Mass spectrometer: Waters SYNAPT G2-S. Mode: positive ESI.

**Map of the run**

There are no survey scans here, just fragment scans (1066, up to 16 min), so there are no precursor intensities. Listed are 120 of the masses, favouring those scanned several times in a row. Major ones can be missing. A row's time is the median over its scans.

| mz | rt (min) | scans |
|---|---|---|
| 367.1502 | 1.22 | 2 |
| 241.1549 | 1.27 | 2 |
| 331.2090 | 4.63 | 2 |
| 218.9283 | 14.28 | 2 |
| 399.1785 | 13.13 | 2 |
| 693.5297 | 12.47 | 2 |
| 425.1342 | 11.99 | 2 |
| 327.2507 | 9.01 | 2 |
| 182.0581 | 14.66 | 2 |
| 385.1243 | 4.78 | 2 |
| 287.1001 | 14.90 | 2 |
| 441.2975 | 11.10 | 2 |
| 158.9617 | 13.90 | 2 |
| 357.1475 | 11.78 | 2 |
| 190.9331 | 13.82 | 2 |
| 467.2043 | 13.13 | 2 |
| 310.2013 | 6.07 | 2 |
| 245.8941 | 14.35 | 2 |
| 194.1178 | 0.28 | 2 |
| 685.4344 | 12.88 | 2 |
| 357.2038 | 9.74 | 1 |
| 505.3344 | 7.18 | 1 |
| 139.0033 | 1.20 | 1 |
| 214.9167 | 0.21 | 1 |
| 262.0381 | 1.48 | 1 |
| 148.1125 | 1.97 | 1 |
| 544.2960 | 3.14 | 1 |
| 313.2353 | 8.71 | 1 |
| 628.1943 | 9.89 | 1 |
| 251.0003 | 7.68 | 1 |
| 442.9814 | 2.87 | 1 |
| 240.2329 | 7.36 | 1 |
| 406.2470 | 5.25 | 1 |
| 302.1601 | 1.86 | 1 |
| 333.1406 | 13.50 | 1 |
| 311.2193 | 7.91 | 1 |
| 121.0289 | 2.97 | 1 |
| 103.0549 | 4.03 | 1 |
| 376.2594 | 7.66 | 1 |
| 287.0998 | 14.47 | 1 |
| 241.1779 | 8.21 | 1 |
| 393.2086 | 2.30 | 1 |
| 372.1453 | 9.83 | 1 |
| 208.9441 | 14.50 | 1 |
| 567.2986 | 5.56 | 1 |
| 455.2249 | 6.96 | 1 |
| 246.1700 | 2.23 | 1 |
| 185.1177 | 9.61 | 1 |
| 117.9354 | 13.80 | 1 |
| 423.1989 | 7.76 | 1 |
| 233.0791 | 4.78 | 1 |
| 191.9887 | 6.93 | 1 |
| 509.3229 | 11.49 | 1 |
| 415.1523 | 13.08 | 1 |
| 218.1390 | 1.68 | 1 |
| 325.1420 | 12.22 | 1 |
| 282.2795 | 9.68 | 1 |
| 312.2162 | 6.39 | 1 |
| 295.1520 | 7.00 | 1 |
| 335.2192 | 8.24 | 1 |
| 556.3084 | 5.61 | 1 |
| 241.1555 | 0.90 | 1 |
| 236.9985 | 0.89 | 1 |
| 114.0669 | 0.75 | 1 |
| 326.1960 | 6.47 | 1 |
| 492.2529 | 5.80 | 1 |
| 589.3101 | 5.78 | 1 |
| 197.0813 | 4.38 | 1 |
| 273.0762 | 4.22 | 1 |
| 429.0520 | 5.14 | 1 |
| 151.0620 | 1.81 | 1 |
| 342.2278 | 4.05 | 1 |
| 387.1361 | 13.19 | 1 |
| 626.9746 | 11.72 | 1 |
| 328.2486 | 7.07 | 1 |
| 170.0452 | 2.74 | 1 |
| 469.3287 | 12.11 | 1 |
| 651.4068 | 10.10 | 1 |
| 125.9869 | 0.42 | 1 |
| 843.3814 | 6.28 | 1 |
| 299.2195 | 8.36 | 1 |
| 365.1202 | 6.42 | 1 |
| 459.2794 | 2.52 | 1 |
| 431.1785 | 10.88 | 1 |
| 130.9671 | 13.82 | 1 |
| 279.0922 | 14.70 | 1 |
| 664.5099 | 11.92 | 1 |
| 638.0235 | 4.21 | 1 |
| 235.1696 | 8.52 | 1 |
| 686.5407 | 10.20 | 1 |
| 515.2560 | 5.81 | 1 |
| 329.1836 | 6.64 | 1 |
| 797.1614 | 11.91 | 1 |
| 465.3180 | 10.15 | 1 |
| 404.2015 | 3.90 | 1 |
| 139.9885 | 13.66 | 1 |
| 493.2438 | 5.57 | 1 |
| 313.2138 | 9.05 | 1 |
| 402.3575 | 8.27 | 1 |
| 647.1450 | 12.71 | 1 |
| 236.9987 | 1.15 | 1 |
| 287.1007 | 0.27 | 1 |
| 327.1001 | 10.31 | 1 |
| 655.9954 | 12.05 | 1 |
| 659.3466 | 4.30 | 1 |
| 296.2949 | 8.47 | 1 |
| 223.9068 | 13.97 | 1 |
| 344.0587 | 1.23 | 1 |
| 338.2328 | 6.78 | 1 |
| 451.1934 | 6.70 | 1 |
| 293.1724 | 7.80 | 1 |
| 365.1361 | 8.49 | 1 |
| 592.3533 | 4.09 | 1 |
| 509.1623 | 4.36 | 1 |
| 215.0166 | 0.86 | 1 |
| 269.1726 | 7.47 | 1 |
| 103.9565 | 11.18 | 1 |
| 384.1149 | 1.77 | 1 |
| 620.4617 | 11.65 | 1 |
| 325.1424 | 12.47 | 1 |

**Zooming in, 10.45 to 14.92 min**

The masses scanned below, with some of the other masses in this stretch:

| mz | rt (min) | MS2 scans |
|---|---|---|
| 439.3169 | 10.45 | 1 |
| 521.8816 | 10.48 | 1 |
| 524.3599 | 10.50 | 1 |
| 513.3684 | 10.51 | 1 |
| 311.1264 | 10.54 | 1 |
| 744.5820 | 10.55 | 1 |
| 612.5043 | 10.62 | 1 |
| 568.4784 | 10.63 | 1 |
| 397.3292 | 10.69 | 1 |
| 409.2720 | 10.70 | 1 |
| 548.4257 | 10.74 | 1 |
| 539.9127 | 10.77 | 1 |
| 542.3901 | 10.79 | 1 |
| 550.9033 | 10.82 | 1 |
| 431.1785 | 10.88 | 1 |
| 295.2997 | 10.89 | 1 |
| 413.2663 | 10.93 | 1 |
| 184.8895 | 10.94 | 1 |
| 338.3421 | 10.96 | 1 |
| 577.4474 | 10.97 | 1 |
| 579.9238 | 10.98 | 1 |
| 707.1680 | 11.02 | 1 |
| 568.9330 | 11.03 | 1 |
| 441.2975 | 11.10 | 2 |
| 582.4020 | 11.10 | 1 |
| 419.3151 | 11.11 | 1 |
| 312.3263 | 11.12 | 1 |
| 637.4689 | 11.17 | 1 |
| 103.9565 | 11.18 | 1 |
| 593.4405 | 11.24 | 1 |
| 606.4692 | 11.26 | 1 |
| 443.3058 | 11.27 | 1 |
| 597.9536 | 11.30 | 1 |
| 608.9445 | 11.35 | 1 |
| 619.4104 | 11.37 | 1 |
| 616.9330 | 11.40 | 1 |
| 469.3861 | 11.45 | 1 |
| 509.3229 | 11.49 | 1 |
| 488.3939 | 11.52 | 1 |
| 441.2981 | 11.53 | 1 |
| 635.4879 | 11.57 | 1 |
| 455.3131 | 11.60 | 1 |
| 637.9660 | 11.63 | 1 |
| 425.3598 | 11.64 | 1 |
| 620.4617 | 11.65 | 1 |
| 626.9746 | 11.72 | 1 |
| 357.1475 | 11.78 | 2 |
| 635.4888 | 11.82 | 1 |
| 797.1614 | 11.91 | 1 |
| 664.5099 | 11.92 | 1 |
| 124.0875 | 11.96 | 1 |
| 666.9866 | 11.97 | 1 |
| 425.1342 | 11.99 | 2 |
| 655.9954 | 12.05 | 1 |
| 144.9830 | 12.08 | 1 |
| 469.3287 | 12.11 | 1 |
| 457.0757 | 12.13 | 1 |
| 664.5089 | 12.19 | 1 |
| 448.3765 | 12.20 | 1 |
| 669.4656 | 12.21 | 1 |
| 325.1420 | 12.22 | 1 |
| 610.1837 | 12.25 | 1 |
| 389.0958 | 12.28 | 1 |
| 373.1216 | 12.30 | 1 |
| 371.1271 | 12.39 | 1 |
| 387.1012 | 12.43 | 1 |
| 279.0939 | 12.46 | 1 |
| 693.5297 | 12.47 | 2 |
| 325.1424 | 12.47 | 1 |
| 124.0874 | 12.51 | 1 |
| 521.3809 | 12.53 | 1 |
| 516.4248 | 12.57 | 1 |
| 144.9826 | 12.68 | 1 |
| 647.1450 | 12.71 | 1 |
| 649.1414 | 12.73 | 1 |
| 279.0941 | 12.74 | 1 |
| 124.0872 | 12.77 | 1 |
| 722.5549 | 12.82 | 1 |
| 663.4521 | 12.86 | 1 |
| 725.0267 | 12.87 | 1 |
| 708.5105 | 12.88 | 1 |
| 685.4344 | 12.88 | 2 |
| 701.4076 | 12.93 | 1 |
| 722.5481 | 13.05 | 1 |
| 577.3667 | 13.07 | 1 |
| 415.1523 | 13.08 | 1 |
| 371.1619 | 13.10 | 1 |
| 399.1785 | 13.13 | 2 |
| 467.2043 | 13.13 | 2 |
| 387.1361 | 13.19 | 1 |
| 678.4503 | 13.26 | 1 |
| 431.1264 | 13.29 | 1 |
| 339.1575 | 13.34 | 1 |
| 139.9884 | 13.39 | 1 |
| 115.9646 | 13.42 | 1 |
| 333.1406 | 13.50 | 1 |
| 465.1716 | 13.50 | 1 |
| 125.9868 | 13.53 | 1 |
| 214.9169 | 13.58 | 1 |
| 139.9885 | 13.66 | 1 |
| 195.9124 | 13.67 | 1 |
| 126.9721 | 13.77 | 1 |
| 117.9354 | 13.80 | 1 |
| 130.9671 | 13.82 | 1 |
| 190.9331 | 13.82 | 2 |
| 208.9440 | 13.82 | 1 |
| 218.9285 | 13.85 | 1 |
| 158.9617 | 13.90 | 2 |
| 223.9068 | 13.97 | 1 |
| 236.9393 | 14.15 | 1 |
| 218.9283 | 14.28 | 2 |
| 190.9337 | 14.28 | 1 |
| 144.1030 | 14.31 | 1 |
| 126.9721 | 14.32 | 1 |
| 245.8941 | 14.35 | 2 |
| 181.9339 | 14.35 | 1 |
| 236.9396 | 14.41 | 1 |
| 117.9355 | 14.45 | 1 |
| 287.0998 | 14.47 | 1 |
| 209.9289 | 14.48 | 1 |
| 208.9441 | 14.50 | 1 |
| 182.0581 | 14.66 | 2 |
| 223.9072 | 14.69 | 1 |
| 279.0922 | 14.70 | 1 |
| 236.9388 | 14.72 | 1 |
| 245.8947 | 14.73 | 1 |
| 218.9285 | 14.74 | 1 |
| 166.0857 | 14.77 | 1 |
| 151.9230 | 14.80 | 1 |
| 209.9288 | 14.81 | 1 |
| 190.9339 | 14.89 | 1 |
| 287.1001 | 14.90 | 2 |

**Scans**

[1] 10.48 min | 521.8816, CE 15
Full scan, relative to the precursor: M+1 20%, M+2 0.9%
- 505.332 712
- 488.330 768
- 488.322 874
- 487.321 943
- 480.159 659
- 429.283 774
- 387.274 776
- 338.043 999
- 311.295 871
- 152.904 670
Likely multiply charged ion. Another ion of the same compound would help confirm this. (p = 0.90)

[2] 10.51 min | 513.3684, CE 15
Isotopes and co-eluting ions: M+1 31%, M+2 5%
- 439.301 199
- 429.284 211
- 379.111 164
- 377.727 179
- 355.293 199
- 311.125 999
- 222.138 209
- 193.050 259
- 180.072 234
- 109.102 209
By mass alone: 109.102 C8H13+.

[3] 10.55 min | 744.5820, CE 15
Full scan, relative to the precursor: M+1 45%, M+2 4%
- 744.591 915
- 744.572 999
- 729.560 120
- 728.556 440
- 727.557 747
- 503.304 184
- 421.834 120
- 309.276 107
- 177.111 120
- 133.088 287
Tentative composition C38H82NO12+. This spectrum alone may not be enough to confirm it. (p = 0.80).
Peak formulas, by exact mass: 503.304: C22H47O12+; 727.557: C38H79O12+ (loss of NH3); 728.556: C37H78NO12+ (loss of CH4); 744.591: C38H82NO12+ precursor

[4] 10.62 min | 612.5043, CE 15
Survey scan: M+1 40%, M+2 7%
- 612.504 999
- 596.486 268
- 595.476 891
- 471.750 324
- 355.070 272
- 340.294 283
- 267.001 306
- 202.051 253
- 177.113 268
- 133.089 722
Precursor loses NH3 to 595.476.

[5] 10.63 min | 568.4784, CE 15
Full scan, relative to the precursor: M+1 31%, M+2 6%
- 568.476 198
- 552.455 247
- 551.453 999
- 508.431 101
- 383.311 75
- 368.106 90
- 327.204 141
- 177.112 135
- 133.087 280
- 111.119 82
Precursor loses NH3 to 551.453.

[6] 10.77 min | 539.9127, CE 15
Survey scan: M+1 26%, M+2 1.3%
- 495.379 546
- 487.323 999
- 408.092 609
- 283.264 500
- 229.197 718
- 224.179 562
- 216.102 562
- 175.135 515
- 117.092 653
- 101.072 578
Likely multiply charged ion. Another ion of the same compound would help confirm this. (p = 0.90)

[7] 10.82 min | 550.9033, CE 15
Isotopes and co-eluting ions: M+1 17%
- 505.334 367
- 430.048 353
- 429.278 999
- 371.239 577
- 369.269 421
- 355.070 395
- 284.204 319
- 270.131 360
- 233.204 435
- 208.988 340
Likely multiply charged ion. Another ion of the same compound would help confirm this. (p = 0.90)

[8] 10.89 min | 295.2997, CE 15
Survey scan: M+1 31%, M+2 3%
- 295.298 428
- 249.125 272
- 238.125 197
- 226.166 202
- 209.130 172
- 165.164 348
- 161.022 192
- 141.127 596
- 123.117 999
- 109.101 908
Tentative composition C20H39O+. (p = 0.57).
Peak formulas, by exact mass: 109.101: C8H13+; 123.117: C9H15+; 141.127: C9H17O+; 165.164: C12H21+; 295.298: C20H39O+ precursor

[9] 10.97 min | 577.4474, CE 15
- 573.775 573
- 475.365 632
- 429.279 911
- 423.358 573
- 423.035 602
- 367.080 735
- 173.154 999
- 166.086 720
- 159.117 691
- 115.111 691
Likely multiply charged ion. Another ion of the same compound would help confirm this. (p = 0.90) The spectrum may be mixed.

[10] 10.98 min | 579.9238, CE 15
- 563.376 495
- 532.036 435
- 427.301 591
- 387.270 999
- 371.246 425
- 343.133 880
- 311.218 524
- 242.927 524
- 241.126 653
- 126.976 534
Likely multiply charged ion. Another ion of the same compound would help confirm this. (p = 0.90) The spectrum may be mixed.

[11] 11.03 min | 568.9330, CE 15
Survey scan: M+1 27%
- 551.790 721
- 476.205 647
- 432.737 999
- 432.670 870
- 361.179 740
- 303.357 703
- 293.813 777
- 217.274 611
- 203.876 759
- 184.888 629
Likely multiply charged ion. Another ion of the same compound would help confirm this. (p = 0.90)

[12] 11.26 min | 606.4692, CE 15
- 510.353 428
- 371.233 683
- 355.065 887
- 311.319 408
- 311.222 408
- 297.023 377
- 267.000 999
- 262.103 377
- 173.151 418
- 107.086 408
Likely multiply charged ion. Another ion of the same compound would help confirm this. (p = 0.90) The spectrum may be mixed.

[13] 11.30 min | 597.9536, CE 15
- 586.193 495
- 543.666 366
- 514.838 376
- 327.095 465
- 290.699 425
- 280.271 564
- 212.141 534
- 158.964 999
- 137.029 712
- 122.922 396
Likely multiply charged ion. Another ion of the same compound would help confirm this. (p = 0.90) The spectrum may be mixed.

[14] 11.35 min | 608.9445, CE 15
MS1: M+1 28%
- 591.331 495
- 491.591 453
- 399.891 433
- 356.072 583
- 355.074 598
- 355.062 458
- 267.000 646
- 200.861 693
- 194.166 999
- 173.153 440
Likely multiply charged ion. Another ion of the same compound would help confirm this. (p = 0.90)

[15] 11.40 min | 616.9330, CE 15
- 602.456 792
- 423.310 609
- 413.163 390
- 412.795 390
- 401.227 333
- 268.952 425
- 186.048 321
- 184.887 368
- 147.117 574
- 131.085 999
By mass alone: 147.117 C11H15+. The spectrum may be mixed.

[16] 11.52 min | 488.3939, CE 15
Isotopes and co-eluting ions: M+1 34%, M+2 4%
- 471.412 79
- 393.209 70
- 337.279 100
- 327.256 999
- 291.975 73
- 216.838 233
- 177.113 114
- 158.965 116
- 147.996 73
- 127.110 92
Tentative composition C27H54NO6+.
Peak formulas, by exact mass: 327.256: C19H35O4+

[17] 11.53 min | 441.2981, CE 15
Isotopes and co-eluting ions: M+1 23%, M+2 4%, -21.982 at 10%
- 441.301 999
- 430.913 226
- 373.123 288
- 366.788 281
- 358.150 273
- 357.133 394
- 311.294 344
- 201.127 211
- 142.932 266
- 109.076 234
By mass alone: 109.076 C6H9N2+.

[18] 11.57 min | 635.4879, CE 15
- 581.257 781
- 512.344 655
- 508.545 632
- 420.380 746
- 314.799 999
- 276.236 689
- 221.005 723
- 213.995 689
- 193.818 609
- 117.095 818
Likely multiply charged ion. Another ion of the same compound would help confirm this. (p = 0.90) The spectrum may be mixed.

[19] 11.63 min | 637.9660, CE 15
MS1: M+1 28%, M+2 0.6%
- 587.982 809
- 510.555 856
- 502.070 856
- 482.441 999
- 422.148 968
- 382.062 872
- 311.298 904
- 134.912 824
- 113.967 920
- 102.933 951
Likely multiply charged ion. Another ion of the same compound would help confirm this. (p = 0.90)

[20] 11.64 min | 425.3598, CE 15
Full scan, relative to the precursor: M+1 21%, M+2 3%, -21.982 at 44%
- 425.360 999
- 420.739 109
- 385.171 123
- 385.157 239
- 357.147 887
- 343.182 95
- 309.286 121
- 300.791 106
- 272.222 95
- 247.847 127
Unassigned.

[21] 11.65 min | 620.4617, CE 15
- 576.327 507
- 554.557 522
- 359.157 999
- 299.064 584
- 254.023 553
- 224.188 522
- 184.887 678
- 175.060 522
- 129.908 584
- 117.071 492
By mass alone: 117.071 C9H9+. The spectrum may be mixed.

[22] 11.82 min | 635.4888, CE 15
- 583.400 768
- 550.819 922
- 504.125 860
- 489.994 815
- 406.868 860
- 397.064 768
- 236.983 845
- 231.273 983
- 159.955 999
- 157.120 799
Likely multiply charged ion. Another ion of the same compound would help confirm this. (p = 0.90) The spectrum may be mixed.

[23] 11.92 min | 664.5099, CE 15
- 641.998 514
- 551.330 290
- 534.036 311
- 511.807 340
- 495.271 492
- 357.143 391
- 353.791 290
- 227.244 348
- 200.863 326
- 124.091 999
Likely multiply charged ion. Another ion of the same compound would help confirm this. (p = 0.90) The spectrum may be mixed.

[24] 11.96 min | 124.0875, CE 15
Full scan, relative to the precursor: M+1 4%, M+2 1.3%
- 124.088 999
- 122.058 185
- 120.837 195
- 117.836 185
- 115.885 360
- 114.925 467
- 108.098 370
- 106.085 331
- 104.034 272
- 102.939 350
Tentative composition C6H10N3+. This scan alone may not settle the call. Much of the strong signal is not assigned to this ion.

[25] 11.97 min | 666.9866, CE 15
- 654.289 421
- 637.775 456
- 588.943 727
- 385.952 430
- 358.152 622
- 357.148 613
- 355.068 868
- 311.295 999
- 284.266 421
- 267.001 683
Precursor loses C6H6 to 588.943. The spectrum may be mixed.

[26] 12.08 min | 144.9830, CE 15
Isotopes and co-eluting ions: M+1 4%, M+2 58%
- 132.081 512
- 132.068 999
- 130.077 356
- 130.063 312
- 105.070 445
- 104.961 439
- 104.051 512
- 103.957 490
Tentative composition C5H2N2NaS+. This scan alone may not settle the call. Much of the strong signal is not assigned to this ion.

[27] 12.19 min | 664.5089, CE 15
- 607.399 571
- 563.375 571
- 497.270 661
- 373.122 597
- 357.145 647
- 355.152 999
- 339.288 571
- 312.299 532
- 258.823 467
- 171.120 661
Likely multiply charged ion. Another ion of the same compound would help confirm this. (p = 0.90) The spectrum may be mixed.

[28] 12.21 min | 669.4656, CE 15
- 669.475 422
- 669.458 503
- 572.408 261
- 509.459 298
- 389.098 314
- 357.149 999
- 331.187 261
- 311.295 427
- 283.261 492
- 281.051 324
No confident match or formula. The spectrum may be mixed.

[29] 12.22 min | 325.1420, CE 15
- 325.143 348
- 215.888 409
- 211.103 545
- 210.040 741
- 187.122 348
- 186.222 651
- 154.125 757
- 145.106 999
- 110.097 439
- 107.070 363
By mass alone: 110.097 C7H12N+, 107.070 C4H11O3+.

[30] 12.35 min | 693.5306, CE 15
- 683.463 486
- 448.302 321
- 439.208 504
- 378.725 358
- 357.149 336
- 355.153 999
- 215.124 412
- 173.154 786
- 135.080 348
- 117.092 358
Likely multiply charged ion. Another ion of the same compound would help confirm this. (p = 0.90) The spectrum may be mixed.

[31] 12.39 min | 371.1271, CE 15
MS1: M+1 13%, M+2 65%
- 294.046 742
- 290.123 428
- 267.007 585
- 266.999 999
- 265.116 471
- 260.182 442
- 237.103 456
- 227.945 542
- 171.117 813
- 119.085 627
Tentative composition C19H20ClN4O2+. Another ion of the same compound would help confirm this. Much of the strong signal is not assigned to this ion.

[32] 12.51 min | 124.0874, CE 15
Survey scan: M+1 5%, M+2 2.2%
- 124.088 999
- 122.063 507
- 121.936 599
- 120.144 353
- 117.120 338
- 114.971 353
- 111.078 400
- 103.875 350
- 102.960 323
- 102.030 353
Tentative composition C6H10N3+. This scan alone may not settle the call. Much of the strong signal is not assigned to this ion.

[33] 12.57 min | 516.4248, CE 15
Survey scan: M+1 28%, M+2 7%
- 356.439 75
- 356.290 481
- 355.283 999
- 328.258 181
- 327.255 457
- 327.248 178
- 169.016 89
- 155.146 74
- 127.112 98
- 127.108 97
Tentative composition C29H58NO6+. (p = 0.80).
Peak formulas, by exact mass: 127.112: C8H15O+; 327.255: C19H35O4+; 355.283: C21H39O4+

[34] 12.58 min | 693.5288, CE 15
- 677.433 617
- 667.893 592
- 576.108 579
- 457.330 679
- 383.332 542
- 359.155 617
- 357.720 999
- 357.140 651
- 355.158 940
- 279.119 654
Likely multiply charged ion. Another ion of the same compound would help confirm this. (p = 0.90) The spectrum may be mixed.

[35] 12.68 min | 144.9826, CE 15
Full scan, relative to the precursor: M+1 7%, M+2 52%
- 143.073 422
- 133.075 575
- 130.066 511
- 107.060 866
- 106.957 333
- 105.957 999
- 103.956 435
Tentative composition C5H2N2NaS+. This scan alone may not settle the call. Much of the strong signal is not assigned to this ion.

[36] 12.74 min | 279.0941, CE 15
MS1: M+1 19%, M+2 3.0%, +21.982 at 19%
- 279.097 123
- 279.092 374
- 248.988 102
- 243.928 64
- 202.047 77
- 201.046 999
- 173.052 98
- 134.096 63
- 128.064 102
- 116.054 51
[M+H]+ of C18H15OP, probably Triphenylphosphine oxide, O=P(c1ccccc1)(c1ccccc1)c1ccccc1. (p = 0.84).
Peak formulas, by exact mass: 201.046: C12H10OP+ (loss of C6H6); 279.092: C18H16OP+ precursor; 279.097: C18H16OP+ precursor
Possible structures for C18H15OP [M+H]+ (probability): Triphenylphosphine oxide, O=P(c1ccccc1)(c1ccccc1)c1ccccc1: 84%; none of these: 16%

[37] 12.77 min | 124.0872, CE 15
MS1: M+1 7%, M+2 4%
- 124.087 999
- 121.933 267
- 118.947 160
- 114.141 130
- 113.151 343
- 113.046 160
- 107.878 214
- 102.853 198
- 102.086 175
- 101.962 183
Ion formula C6H10N3+; adduct and structure open. This scan alone may not settle the call. Much of the strong signal is not assigned to this ion.

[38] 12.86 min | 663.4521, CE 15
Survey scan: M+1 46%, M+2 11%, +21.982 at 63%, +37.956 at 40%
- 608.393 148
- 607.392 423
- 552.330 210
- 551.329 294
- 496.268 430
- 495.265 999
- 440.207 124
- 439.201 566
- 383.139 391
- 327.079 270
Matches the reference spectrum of Tris(2,4-di-tert-butylphenyl)phosphate. Formula C42H63O4P, ion [M+H]+, structure CC(C)(C)c1ccc(OP(=O)(Oc2ccc(C(C)(C)C)cc2C(C)(C)C)Oc2ccc(C(C)(C)C)cc2C(C)(C)C)c(C(C)(C)C)c1.
Peak formulas, by exact mass: 383.139: C22H24O4P+; 439.201: C26H32O4P+; 495.265: C30H40O4P+; 551.329: C34H48O4P+; 607.392: C38H56O4P+ (loss of C4H8)

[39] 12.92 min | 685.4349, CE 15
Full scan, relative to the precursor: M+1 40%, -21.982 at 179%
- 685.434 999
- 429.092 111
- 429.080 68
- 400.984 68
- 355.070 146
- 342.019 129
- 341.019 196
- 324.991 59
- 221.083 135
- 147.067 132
Comes out with scan 38, and together they fit one molecule, C42H63O4P, as [M+H]+ there and [M+Na]+ here. The ion is then C42H63NaO4P+.

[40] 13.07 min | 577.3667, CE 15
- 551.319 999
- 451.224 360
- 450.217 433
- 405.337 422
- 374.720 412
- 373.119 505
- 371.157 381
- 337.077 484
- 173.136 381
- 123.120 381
No confident match or formula. The spectrum may be mixed.

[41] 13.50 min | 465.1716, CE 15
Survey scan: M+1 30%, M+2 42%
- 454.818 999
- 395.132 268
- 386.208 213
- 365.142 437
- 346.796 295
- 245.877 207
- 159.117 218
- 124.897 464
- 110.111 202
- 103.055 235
By mass alone: 159.117 C12H15+, 103.055 C8H7+.

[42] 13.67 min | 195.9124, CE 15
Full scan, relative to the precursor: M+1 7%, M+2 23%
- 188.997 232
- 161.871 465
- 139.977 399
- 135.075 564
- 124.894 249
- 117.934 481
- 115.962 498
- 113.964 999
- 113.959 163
Likely inorganic or metal-containing ion. This scan alone may not settle the call. (p = 0.78)

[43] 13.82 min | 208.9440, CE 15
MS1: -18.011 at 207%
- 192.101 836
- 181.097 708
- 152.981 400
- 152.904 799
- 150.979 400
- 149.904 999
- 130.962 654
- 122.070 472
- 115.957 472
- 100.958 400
Likely inorganic or metal-containing ion. This scan alone may not settle the call. (p = 0.78)

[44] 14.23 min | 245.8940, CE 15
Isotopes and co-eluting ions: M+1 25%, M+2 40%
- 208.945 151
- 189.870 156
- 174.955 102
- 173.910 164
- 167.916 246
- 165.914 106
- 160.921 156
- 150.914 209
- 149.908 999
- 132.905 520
Likely inorganic or metal-containing ion. This scan alone may not settle the call. (p = 0.78)

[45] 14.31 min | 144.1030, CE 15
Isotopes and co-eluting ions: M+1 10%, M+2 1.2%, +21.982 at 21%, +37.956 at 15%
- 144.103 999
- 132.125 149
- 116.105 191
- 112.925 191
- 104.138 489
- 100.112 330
Tentative composition C7H14NO2+. This scan alone may not settle the call.

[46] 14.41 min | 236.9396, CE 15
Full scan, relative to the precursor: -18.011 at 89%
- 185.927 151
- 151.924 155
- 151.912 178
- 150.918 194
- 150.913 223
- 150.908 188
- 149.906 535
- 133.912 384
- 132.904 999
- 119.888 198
Likely inorganic or metal-containing ion. (p = 0.80)

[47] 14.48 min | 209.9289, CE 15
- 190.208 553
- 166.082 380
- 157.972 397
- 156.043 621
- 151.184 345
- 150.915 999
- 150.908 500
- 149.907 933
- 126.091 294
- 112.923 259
Likely inorganic or metal-containing ion. This scan alone may not settle the call. (p = 0.78)

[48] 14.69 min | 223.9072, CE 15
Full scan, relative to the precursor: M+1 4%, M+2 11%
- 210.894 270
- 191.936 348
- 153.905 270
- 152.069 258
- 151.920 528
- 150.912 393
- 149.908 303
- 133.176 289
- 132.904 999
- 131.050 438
Likely inorganic or metal-containing ion. This scan alone may not settle the call. (p = 0.78)

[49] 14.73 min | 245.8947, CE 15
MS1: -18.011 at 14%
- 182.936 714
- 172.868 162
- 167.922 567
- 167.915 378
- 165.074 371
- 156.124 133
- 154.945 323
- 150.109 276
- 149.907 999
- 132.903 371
Likely inorganic or metal-containing ion. This scan alone may not settle the call. (p = 0.78)

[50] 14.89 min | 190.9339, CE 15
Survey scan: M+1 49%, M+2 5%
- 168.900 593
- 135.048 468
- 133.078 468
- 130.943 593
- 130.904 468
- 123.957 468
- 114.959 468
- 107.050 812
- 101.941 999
Likely inorganic or metal-containing ion. This scan alone may not settle the call. (p = 0.78)

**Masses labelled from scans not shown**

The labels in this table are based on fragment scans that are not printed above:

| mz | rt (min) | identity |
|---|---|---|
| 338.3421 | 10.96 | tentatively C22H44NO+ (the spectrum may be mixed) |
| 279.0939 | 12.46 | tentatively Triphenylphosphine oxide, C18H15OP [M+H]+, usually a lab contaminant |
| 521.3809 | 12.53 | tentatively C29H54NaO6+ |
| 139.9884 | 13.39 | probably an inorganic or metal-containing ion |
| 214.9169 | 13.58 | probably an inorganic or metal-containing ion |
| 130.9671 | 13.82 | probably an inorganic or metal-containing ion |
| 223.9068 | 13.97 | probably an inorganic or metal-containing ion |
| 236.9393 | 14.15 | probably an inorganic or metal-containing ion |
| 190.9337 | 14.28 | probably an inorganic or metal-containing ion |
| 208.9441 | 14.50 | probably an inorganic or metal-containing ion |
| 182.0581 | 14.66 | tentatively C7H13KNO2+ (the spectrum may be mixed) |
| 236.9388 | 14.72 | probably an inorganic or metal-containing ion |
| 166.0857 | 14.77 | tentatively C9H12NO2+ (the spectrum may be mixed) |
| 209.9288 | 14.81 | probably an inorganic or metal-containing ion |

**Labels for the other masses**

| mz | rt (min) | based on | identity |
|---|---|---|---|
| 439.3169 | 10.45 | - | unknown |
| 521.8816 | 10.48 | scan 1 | probably a multiply charged ion |
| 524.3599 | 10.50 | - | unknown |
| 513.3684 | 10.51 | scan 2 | unknown |
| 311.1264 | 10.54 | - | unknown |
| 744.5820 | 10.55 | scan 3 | tentatively C38H82NO12+ |
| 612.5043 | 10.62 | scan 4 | unknown |
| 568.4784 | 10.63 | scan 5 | unknown |
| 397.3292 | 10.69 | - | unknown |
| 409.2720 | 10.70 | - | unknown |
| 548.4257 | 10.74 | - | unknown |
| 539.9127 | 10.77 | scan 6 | probably a multiply charged ion |
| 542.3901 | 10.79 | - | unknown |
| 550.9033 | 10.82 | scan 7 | probably a multiply charged ion |
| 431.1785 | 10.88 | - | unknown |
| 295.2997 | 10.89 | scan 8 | tentatively C20H39O+ |
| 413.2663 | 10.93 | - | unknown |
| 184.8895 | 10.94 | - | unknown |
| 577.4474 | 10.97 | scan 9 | probably a multiply charged ion |
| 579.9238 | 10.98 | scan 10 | probably a multiply charged ion |
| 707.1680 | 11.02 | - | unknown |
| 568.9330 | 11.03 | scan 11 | probably a multiply charged ion |
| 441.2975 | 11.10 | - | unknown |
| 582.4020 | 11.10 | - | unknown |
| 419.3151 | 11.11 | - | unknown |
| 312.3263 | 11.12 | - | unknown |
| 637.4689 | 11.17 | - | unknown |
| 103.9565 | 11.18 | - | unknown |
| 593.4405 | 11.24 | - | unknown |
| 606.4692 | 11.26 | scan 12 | probably a multiply charged ion |
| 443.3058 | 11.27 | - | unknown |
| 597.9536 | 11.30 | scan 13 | probably a multiply charged ion |
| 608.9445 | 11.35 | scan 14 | probably a multiply charged ion |
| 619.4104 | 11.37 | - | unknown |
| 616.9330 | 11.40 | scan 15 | unknown |
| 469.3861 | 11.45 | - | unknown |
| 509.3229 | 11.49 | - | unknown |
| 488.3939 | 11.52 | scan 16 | tentatively C27H54NO6+ |
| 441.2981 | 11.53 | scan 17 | unknown |
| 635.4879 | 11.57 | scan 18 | probably a multiply charged ion |
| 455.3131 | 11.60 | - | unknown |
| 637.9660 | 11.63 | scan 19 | probably a multiply charged ion |
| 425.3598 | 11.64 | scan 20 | unknown |
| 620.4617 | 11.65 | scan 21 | unknown |
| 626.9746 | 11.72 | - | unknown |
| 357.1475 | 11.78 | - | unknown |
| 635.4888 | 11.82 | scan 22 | probably a multiply charged ion |
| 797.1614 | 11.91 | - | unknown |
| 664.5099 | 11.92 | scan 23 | probably a multiply charged ion |
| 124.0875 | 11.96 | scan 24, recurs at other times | tentatively C6H10N3+ (the spectrum may be mixed) (perhaps background, or a peak's tail) |
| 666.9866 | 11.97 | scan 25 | unknown |
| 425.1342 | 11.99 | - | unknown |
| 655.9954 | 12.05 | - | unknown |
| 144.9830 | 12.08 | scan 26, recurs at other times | tentatively C5H2N2NaS+ (the spectrum may be mixed) (perhaps background, or a peak's tail) |
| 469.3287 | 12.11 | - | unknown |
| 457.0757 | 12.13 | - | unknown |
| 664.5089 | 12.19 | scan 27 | probably a multiply charged ion |
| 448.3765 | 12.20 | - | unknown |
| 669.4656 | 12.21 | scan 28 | unknown |
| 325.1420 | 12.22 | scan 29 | unknown |
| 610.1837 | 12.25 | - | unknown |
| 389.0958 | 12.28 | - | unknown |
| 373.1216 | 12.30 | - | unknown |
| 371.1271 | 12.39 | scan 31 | tentatively C19H20ClN4O2+ (the spectrum may be mixed) |
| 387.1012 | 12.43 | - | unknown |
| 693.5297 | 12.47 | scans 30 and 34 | probably a multiply charged ion |
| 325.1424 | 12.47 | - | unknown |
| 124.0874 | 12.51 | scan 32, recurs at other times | tentatively C6H10N3+ (the spectrum may be mixed) (perhaps background, or a peak's tail) |
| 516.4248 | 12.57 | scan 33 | tentatively C29H58NO6+ |
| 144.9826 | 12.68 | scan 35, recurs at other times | tentatively C5H2N2NaS+ (the spectrum may be mixed) (perhaps background, or a peak's tail) |
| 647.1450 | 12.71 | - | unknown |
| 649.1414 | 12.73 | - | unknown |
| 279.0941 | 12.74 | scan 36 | likely Triphenylphosphine oxide, C18H15OP [M+H]+, usually a lab contaminant |
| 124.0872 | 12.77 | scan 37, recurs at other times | probably C6H10N3+ (the spectrum may be mixed) (perhaps background, or a peak's tail) |
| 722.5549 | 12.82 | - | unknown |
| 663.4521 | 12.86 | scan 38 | putatively Tris(2,4-di-tert-butylphenyl)phosphate, C42H63O4P [M+H]+, usually a lab contaminant |
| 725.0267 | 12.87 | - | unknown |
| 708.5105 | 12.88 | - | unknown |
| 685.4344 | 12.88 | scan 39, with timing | probably [M+Na]+ of the molecule that gives 663.4521 (putatively Tris(2,4-di-tert-butylphenyl)phosphate), usually a lab contaminant |
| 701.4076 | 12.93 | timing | probably [M+K]+ of the molecule that gives 663.4521 (putatively Tris(2,4-di-tert-butylphenyl)phosphate), usually a lab contaminant |
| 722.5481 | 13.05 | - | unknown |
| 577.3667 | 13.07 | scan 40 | unknown |
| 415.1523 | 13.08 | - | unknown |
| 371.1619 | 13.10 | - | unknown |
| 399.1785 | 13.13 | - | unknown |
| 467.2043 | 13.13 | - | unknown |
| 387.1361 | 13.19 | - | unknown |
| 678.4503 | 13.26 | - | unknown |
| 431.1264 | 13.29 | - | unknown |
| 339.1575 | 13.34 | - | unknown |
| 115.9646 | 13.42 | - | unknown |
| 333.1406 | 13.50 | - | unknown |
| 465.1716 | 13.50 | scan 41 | unknown |
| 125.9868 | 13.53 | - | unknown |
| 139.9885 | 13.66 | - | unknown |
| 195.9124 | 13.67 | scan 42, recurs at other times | probably an inorganic or metal-containing ion (perhaps background, or a peak's tail) |
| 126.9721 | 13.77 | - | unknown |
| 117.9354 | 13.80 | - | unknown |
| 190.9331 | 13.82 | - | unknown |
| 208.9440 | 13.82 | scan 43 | probably an inorganic or metal-containing ion |
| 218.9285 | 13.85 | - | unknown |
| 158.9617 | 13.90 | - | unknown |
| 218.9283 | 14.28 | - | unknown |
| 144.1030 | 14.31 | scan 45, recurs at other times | tentatively C7H14NO2+ (perhaps background, or a peak's tail) |
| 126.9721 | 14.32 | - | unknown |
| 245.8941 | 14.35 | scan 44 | probably an inorganic or metal-containing ion |
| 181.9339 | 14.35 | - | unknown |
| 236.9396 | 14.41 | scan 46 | probably an inorganic or metal-containing ion |
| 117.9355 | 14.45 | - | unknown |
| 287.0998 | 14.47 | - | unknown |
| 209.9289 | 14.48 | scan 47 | probably an inorganic or metal-containing ion |
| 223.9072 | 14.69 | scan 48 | probably an inorganic or metal-containing ion |
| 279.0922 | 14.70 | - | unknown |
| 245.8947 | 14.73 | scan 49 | probably an inorganic or metal-containing ion |
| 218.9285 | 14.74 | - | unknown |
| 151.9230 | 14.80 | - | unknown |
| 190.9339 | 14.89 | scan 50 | probably an inorganic or metal-containing ion |
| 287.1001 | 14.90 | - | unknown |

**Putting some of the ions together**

- At 12.86 min, 3 masses probably come from one molecule, putatively Tris(2,4-di-tert-butylphenyl)phosphate (C42H63O4P), usually a lab contaminant: 663.4521 [M+H]+, 685.4344 [M+Na]+ and 701.4076 [M+K]+.